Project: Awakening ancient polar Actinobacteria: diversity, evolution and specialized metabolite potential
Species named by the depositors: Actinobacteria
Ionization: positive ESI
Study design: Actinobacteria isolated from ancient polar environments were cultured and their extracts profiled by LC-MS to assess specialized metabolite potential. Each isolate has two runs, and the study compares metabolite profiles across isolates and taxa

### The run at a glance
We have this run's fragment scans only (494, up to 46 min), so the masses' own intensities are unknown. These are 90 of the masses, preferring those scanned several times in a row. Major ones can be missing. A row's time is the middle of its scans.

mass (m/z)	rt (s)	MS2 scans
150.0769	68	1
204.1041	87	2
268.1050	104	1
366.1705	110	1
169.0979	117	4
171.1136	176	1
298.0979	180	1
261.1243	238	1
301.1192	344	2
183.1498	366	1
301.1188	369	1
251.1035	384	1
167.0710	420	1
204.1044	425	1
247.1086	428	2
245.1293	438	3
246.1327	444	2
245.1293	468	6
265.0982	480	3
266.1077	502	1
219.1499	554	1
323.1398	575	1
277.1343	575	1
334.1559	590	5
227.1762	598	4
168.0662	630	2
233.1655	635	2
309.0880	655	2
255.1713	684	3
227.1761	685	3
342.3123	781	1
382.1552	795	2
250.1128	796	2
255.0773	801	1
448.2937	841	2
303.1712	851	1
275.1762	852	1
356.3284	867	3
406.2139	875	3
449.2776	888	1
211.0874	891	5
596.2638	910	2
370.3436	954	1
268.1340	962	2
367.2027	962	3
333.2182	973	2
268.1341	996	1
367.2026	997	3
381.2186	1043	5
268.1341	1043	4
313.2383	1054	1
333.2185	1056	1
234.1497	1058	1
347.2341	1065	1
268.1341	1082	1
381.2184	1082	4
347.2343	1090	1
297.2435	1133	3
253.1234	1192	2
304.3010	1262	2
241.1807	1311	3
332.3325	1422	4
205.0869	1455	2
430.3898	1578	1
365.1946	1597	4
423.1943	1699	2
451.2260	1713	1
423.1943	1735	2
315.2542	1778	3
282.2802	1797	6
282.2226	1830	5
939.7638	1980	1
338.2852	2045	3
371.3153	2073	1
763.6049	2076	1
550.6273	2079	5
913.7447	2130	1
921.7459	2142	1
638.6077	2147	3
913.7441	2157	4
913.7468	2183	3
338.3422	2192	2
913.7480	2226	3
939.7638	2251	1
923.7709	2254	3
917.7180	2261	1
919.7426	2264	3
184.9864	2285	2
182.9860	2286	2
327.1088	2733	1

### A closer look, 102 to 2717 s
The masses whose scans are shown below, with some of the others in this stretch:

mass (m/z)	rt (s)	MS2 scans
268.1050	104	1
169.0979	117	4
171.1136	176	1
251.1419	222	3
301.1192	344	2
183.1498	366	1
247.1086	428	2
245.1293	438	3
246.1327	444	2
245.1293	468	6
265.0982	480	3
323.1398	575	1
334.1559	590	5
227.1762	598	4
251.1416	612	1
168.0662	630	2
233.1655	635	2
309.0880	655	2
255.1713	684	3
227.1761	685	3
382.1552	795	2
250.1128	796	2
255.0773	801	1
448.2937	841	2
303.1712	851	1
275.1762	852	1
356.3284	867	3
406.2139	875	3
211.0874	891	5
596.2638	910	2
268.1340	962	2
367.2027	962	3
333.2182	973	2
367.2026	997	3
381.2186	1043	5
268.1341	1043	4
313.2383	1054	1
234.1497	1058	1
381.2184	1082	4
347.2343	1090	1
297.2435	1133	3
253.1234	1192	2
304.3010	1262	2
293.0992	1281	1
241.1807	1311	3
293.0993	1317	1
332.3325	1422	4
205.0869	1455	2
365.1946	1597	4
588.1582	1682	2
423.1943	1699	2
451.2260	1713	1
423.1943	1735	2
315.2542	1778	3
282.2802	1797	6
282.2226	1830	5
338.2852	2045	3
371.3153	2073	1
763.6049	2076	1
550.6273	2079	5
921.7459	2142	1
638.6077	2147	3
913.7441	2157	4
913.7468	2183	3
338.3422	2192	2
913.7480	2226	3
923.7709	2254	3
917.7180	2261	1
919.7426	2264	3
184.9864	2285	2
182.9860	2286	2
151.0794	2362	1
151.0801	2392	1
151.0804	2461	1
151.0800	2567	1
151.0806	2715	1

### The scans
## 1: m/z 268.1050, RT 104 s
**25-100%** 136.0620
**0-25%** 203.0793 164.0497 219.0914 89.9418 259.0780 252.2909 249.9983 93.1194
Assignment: Likely formula C10H13N5O4 ([M+H]+, ion C10H14N5O4+). (p = 0.82).
Structure candidates for C10H13N5O4 [M+H]+, most likely first: Adenosine, Nc1ncnc2c1ncn2C1OC(CO)C(O)C1O: 0.21; 2-(hydroxymethyl)-5-(2-imino-1H-purin-9-yl)oxolane-3,4-diol, N=c1nc2c(c[nH]1)ncn2C1OC(CO)C(O)C1O: 0.07; 2-(6-aminopurin-9-yl)oxane-3,4,5-triol, Nc1ncnc2c1ncn2C1OCC(O)C(O)C1O: 0.03; none of these: 0.69
Peak formulas, by exact mass: 136.0620 = C5H6N5+

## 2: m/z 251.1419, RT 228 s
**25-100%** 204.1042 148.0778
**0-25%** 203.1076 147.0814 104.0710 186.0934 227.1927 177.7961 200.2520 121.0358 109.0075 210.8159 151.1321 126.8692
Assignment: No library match. No confident formula. Fragments with one fitting formula: 104.0710 C4H10NO2+.

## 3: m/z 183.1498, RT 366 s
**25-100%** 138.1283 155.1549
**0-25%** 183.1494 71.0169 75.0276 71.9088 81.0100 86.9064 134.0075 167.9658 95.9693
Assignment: Likely formula C10H18N2O ([M+H]+, ion C10H19N2O+). (p = 0.91). Likely class: Carboxylic acids and derivatives.
Peak formulas, by exact mass: 183.1494 = precursor; 155.1549 = C9H19N2+ (CO lost); 138.1283 = C9H16N+ (CH3NO lost)

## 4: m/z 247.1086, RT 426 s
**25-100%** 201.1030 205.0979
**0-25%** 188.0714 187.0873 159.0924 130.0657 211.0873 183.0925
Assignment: Level 2: N-Acetyltryptophan | C13H14N2O3 | [M+H]+ | CC(=O)NC(Cc1c[nH]c2ccccc12)C(=O)O. (Organic acids and derivatives > Carboxylic acids and derivatives).
Peak formulas, by exact mass: 211.0873 = C13H11N2O+ (2 H2O lost); 205.0979 = C11H13N2O2+ (C2H2O lost); 201.1030 = C12H13N2O+ (CH2O2 lost); 188.0714 = C11H10NO2+ (*C(Cc1c[nH]c2ccccc12)C(=O)O); 187.0873 = C11H11N2O+ (C2H4O2 lost); 183.0925 = C12H11N2+ (CH2O2 + H2O lost); 159.0924 = C10H11N2+ tryptophan immonium; 130.0657 = C9H8N+ indolylmethyl (quinolinium)

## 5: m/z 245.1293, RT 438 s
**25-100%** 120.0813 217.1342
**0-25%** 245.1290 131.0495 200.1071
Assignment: Ion formula C14H17N2O2+; adduct and structure open. (p = 1.00). Likely class: Carboxylic acids and derivatives.
Peak formulas, by exact mass: 245.1290 = precursor; 217.1342 = C13H17N2O+ (CO lost); 200.1071 = C13H14NO+ (CH3NO lost); 131.0495 = C9H7O+; 120.0813 = C8H10N+

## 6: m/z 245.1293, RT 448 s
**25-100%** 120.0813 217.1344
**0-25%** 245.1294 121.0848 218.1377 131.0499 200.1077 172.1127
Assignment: [M+H]+ of C14H16N2O2: cyclo(L-Phe-D-Pro), O=C1NC(Cc2ccccc2)C(=O)N2CCCC12, or an isomer much like it. (p = 0.96). Likely class: Carboxylic acids and derivatives.
Peak formulas, by exact mass: 245.1294 = precursor; 217.1344 = C13H17N2O+ (CO lost); 131.0499 = C9H7O+; 120.0813 = C8H10N+

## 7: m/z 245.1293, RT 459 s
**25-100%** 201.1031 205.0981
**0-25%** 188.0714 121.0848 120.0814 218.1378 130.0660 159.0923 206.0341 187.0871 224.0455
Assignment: Ion formula C14H17N2O2+; adduct and structure open. (p = 0.99).
Peak formulas, by exact mass: 205.0981 = C11H13N2O2+ (C3H4 lost); 201.1031 = C12H13N2O+ (C2H4O lost); 188.0714 = C11H10NO2+ (C3H7N lost); 187.0871 = C11H11N2O+ (C3H6O lost); 159.0923 = C10H11N2+ (C4H6O2 lost); 130.0660 = C9H8N+; 120.0814 = C8H10N+

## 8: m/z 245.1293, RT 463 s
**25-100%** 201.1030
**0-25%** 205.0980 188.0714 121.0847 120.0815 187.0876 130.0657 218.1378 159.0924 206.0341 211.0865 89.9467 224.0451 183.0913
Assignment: Ion formula C14H17N2O2+; adduct and structure open. (p = 0.99).
Peak formulas, by exact mass: 211.0865 = C13H11N2O+; 205.0980 = C11H13N2O2+ (C3H4 lost); 201.1030 = C12H13N2O+ (C2H4O lost); 188.0714 = C11H10NO2+ (C3H7N lost); 187.0876 = C11H11N2O+ (C3H6O lost); 159.0924 = C10H11N2+ (C4H6O2 lost); 130.0657 = C9H8N+; 120.0815 = C8H10N+

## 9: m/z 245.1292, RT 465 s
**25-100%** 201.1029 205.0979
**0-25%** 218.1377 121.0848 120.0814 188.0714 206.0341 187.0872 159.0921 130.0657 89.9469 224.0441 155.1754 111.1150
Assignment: Ion formula C14H17N2O2+; adduct and structure open. (p = 0.99).
Peak formulas, by exact mass: 205.0979 = C11H13N2O2+ (C3H4 lost); 201.1029 = C12H13N2O+ (C2H4O lost); 188.0714 = C11H10NO2+ (C3H7N lost); 187.0872 = C11H11N2O+ (C3H6O lost); 159.0921 = C10H11N2+ (C4H6O2 lost); 130.0657 = C9H8N+; 120.0814 = C8H10N+

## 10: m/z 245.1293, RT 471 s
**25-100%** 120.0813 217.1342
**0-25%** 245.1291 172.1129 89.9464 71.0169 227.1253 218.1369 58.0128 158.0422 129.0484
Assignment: [M+H]+ of C14H16N2O2: cyclo(L-Phe-D-Pro), O=C1NC(Cc2ccccc2)C(=O)N2CCCC12, or an isomer much like it. (p = 0.94). Likely class: Carboxylic acids and derivatives.
Peak formulas, by exact mass: 245.1291 = precursor; 217.1342 = C13H17N2O+ (CO lost); 172.1129 = C12H14N+ (C2H3NO2 lost); 120.0813 = C8H10N+

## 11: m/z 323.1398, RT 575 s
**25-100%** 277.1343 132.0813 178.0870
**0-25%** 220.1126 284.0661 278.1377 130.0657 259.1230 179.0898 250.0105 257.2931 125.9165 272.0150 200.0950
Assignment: Likely formula C19H18N2O3 ([M+H]+, ion C19H19N2O3+). (p = 0.97). Likely class: Carboxylic acids and derivatives.
Peak formulas, by exact mass: 277.1343 = C18H17N2O+ (CH2O2 lost); 259.1230 = C18H15N2+ (CH2O2 + H2O lost); 220.1126 = C16H14N+; 178.0870 = C10H12NO2+; 132.0813 = C9H10N+; 130.0657 = C9H8N+

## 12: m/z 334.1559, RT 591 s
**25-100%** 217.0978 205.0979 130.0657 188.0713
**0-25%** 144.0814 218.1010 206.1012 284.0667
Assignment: C20H19N3O2, [M+H]+: c1ccc2c(CC(NCc3c[nH]c4ccccc34)C(=O)O)c[nH]c2c1 or an isomer (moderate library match).
Peak formulas, by exact mass: 217.0978 = C12H13N2O2+; 205.0979 = C11H13N2O2+; 188.0713 = C11H10NO2+; 144.0814 = C10H10N+; 130.0657 = C9H8N+

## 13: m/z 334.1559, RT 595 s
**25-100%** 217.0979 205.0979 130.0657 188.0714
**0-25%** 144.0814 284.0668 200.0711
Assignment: C20H19N3O2, [M+H]+: O=C(O)C(Cc1c[nH]c2ccccc12)NCc1c[nH]c2ccccc12 or an isomer (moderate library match).
Peak formulas, by exact mass: 217.0979 = C12H13N2O2+; 205.0979 = C11H13N2O2+; 188.0714 = C11H10NO2+; 144.0814 = C10H10N+; 130.0657 = C9H8N+

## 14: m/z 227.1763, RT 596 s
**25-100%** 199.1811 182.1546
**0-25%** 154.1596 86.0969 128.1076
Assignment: Likely formula C12H22N2O2 ([M+H]+, ion C12H23N2O2+). (p = 0.99). Likely class: Carboxylic acids and derivatives.
Structure candidates for C12H22N2O2 [M+H]+, most likely first: Cyclo(L-leucyl-leucyl), CC(C)CC1NC(=O)C(CC(C)C)NC1=O: 0.28; Cyclo-(Leu-Ile), CCC(C)C1N=C(O)C(CC(C)C)N=C1O: 0.14; cyclo(L-isoleucyl-isoleucyl), CCC(C)C1NC(=O)C(C(C)CC)NC1=O: 0.07; none of these: 0.51
Peak formulas, by exact mass: 199.1811 = C11H23N2O+ (CO lost); 182.1546 = C11H20NO+ (CH3NO lost); 154.1596 = C10H20N+ (C2H3NO2 lost); 128.1076 = C7H14NO+ (C5H9NO lost); 86.0969 = C5H12N+

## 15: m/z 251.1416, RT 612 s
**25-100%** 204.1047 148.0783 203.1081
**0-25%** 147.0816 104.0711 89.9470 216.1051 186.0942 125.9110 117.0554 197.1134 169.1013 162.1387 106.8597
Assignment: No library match. No confident formula. Mass differences fit H2O + NH3 to 216.1051. Fragments with one fitting formula: 169.1013 C13H13+, 117.0554 C5H9O3+, 104.0711 C4H10NO2+.

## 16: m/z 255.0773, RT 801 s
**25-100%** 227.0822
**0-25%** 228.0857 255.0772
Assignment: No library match. Formula candidates: C14H11N2O3+ 0.24. Mass differences fit CO to 227.0822.

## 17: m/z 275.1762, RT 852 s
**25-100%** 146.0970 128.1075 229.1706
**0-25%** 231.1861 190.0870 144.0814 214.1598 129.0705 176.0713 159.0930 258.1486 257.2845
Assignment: Tentative composition C16H23N2O2+. Another ion of the same compound would help confirm this. (p = 0.77).
Peak formulas, by exact mass: 231.1861 = C15H23N2+ (CO2 lost); 229.1706 = C15H21N2+ (CH2O2 lost); 214.1598 = C15H20N+ (CH3NO2 lost); 190.0870 = C11H12NO2+ (C5H11N lost); 176.0713 = C10H10NO2+ (C6H13N lost); 146.0970 = C10H12N+; 144.0814 = C10H10N+; 129.0705 = C10H9+; 128.1075 = C7H14NO+

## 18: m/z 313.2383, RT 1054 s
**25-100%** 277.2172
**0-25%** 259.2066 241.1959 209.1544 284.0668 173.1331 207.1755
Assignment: Likely formula C18H32O4 ([M+H]+, ion C18H33O4+). (p = 0.93).
Peak formulas, by exact mass: 277.2172 = C18H29O2+ (2 H2O lost); 259.2066 = C18H27O+ (3 H2O lost); 241.1959 = C18H25+; 209.1544 = C13H21O2+

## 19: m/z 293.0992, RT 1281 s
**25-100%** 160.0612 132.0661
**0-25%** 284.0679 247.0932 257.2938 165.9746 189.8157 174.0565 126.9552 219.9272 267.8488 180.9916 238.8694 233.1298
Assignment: Tentative composition C10H17N2O8+. This spectrum alone may not be enough to confirm it. (p = 0.68).
Structure candidates for C10H16N2O8 [M+H]+, most likely first: EDTA, O=C(O)CN(CCN(CC(=O)O)CC(=O)O)CC(=O)O: 0.48; none of these: 0.52
Peak formulas, by exact mass: 247.0932 = C9H15N2O6+ (CH2O2 lost); 160.0612 = C6H10NO4+; 132.0661 = C5H10NO3+

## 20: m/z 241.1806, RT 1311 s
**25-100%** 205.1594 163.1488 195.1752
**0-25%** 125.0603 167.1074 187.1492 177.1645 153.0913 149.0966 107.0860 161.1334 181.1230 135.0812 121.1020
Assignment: Ion formula C14H25O3+; adduct and structure open. (p = 1.00).
Peak formulas, by exact mass: 205.1594 = C14H21O+ (2 H2O lost); 195.1752 = C13H23O+ (CH2O2 lost); 187.1492 = C14H19+ (3 H2O lost); 181.1230 = C11H17O2+ (C3H8O lost); 177.1645 = C13H21+ (CH2O2 + H2O lost); 167.1074 = C10H15O2+ (C4H10O lost); 163.1488 = C12H19+ (C2H6O3 lost); 161.1334 = C12H17+; 153.0913 = C9H13O2+ (C5H12O lost); 125.0603 = C7H9O2+; 121.1020 = C9H13+; 107.0860 = C8H11+

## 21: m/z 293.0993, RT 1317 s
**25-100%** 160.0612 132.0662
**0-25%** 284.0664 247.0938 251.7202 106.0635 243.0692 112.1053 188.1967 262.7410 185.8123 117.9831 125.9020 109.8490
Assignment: Tentative composition C10H17N2O8+. This spectrum alone may not be enough to confirm it. (p = 0.51).
Structure candidates for C10H16N2O8 [M+H]+, most likely first: EDTA, O=C(O)CN(CCN(CC(=O)O)CC(=O)O)CC(=O)O: 0.35; none of these: 0.65
Peak formulas, by exact mass: 247.0938 = C9H15N2O6+ (CH2O2 lost); 160.0612 = C6H10NO4+; 132.0662 = C5H10NO3+

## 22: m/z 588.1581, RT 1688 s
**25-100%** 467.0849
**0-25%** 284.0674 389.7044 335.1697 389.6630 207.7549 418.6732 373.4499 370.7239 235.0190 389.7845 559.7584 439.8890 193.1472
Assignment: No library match. Formula candidates: C24H30NO16+ 0.28.

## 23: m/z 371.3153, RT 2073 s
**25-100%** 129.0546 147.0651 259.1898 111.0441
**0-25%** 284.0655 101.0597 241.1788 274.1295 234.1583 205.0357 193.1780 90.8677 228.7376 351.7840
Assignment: Tentatively Di(2-ethylhexyl) adipate, CCCCC(CC)COC(=O)CCCCC(=O)OCC(CC)CCCC (C22H42O4, [M+H]+). (p = 0.55).
Structure candidates for C22H42O4 [M+H]+, most likely first: Di(2-ethylhexyl) adipate, CCCCC(CC)COC(=O)CCCCC(=O)OCC(CC)CCCC: 0.55; Dioctyl adipate, CCCCCCCCOC(=O)CCCCC(=O)OCCCCCCCC: 0.12; bis(6-methylheptyl) hexanedioate, CC(C)CCCCCOC(=O)CCCCC(=O)OCCCCCC(C)C: 0.04; none of these: 0.29
Peak formulas, by exact mass: 147.0651 = C6H11O4+; 129.0546 = C6H9O3+; 111.0441 = C6H7O2+; 101.0597 = C5H9O2+

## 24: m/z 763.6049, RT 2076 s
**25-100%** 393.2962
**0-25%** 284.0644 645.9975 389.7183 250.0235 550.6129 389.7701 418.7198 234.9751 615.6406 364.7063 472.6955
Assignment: Elutes with scan 23, and the two masses fit one molecule, C22H42O4, as [M+H]+ there and [2M+Na]+ here. The ion is then C44H84NaO8+.

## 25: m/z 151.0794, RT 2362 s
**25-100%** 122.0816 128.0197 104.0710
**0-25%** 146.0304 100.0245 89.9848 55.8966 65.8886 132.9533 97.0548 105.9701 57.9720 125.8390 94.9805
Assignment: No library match. No confident formula.

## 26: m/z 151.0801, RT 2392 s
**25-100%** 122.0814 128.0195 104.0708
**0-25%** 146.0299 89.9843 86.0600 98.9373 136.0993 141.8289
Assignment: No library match. No confident formula.

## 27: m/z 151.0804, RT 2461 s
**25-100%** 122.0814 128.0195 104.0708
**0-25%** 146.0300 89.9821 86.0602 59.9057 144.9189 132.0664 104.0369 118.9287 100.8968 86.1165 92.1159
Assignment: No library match. No confident formula.

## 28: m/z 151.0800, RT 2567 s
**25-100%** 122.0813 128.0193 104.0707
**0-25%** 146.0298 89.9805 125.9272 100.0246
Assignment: Ion formula C5H12NO4+; adduct and structure open. The selected precursor is its M+1 isotope peak. (p = 0.95)

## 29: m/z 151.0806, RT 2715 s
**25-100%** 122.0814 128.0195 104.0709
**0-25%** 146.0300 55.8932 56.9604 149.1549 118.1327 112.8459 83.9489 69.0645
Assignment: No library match. No confident formula.

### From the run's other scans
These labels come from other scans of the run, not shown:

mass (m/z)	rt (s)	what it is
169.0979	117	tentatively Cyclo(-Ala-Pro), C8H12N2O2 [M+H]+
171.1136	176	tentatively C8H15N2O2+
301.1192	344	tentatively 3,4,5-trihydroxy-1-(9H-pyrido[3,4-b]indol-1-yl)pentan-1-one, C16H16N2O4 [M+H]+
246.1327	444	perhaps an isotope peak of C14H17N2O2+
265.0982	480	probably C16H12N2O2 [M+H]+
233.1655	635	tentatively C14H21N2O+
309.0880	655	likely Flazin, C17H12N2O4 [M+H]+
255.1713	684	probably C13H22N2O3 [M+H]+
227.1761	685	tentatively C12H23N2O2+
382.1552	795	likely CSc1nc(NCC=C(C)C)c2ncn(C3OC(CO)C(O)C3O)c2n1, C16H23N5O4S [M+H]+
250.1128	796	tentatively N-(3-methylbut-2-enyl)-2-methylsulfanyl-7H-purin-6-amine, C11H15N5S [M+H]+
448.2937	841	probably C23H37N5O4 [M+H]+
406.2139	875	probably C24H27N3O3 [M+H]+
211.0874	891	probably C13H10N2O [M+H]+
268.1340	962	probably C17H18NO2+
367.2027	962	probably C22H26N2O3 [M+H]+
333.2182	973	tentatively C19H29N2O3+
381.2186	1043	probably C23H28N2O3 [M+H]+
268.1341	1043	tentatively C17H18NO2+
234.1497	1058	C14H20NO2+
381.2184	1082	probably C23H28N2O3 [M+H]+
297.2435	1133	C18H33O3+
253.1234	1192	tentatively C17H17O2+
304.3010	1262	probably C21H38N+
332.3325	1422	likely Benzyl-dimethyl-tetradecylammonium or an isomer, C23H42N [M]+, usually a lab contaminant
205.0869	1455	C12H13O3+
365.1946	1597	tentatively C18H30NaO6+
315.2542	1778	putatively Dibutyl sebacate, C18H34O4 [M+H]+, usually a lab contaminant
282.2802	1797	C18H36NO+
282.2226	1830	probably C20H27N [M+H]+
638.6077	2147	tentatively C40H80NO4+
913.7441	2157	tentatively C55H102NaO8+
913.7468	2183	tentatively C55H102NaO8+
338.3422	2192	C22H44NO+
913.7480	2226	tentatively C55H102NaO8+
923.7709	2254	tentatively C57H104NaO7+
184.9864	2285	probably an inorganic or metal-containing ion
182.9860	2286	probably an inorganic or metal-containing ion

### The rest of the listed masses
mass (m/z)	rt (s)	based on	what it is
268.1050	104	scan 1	probably C10H13N5O4 [M+H]+
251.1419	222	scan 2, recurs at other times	unlabelled (perhaps background, or a peak's tail)
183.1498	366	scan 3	probably C10H18N2O [M+H]+
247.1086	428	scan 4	putatively N-Acetyltryptophan, C13H14N2O3 [M+H]+
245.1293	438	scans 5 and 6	cyclo(L-Phe-D-Pro) or an isomer, C14H16N2O2 [M+H]+
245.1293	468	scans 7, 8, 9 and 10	cyclo(L-Phe-D-Pro) or an isomer, C14H16N2O2 [M+H]+
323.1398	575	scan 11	probably C19H18N2O3 [M+H]+
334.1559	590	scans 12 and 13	tentatively O=C(O)C(Cc1c[nH]c2ccccc12)NCc1c[nH]c2ccccc12 or an isomer, C20H19N3O2 [M+H]+
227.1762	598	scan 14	probably C12H22N2O2 [M+H]+
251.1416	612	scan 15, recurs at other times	unlabelled (perhaps background, or a peak's tail)
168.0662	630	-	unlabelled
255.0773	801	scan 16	unlabelled
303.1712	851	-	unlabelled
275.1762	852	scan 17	tentatively C16H23N2O2+
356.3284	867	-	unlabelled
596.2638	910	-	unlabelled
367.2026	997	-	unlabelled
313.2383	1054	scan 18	probably C18H32O4 [M+H]+
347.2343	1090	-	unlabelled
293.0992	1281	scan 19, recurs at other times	tentatively C10H17N2O8+ (perhaps background, or a peak's tail)
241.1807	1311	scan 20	C14H25O3+
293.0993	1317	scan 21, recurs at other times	tentatively C10H17N2O8+ (perhaps background, or a peak's tail)
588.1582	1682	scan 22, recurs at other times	unlabelled (perhaps background, or a peak's tail)
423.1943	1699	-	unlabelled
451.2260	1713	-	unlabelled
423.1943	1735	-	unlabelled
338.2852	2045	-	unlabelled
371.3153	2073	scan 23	tentatively Di(2-ethylhexyl) adipate, C22H42O4 [M+H]+, usually a lab contaminant
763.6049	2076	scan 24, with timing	probably [2M+Na]+ of the molecule that gives 371.3153 (tentatively Di(2-ethylhexyl) adipate), usually a lab contaminant
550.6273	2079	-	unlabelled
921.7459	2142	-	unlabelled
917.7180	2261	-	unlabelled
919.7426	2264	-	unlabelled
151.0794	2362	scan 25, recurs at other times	unlabelled (perhaps background, or a peak's tail)
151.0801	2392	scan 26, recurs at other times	unlabelled (perhaps background, or a peak's tail)
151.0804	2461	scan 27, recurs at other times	unlabelled (perhaps background, or a peak's tail)
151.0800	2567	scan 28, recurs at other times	perhaps an isotope peak of C5H12NO4+ (perhaps background, or a peak's tail)
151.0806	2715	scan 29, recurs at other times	unlabelled (perhaps background, or a peak's tail)

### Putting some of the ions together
- At 2073 s, 2 masses probably come from one molecule, tentatively Di(2-ethylhexyl) adipate (C22H42O4), usually a lab contaminant: 371.3153 [M+H]+ and 763.6049 [2M+Na]+.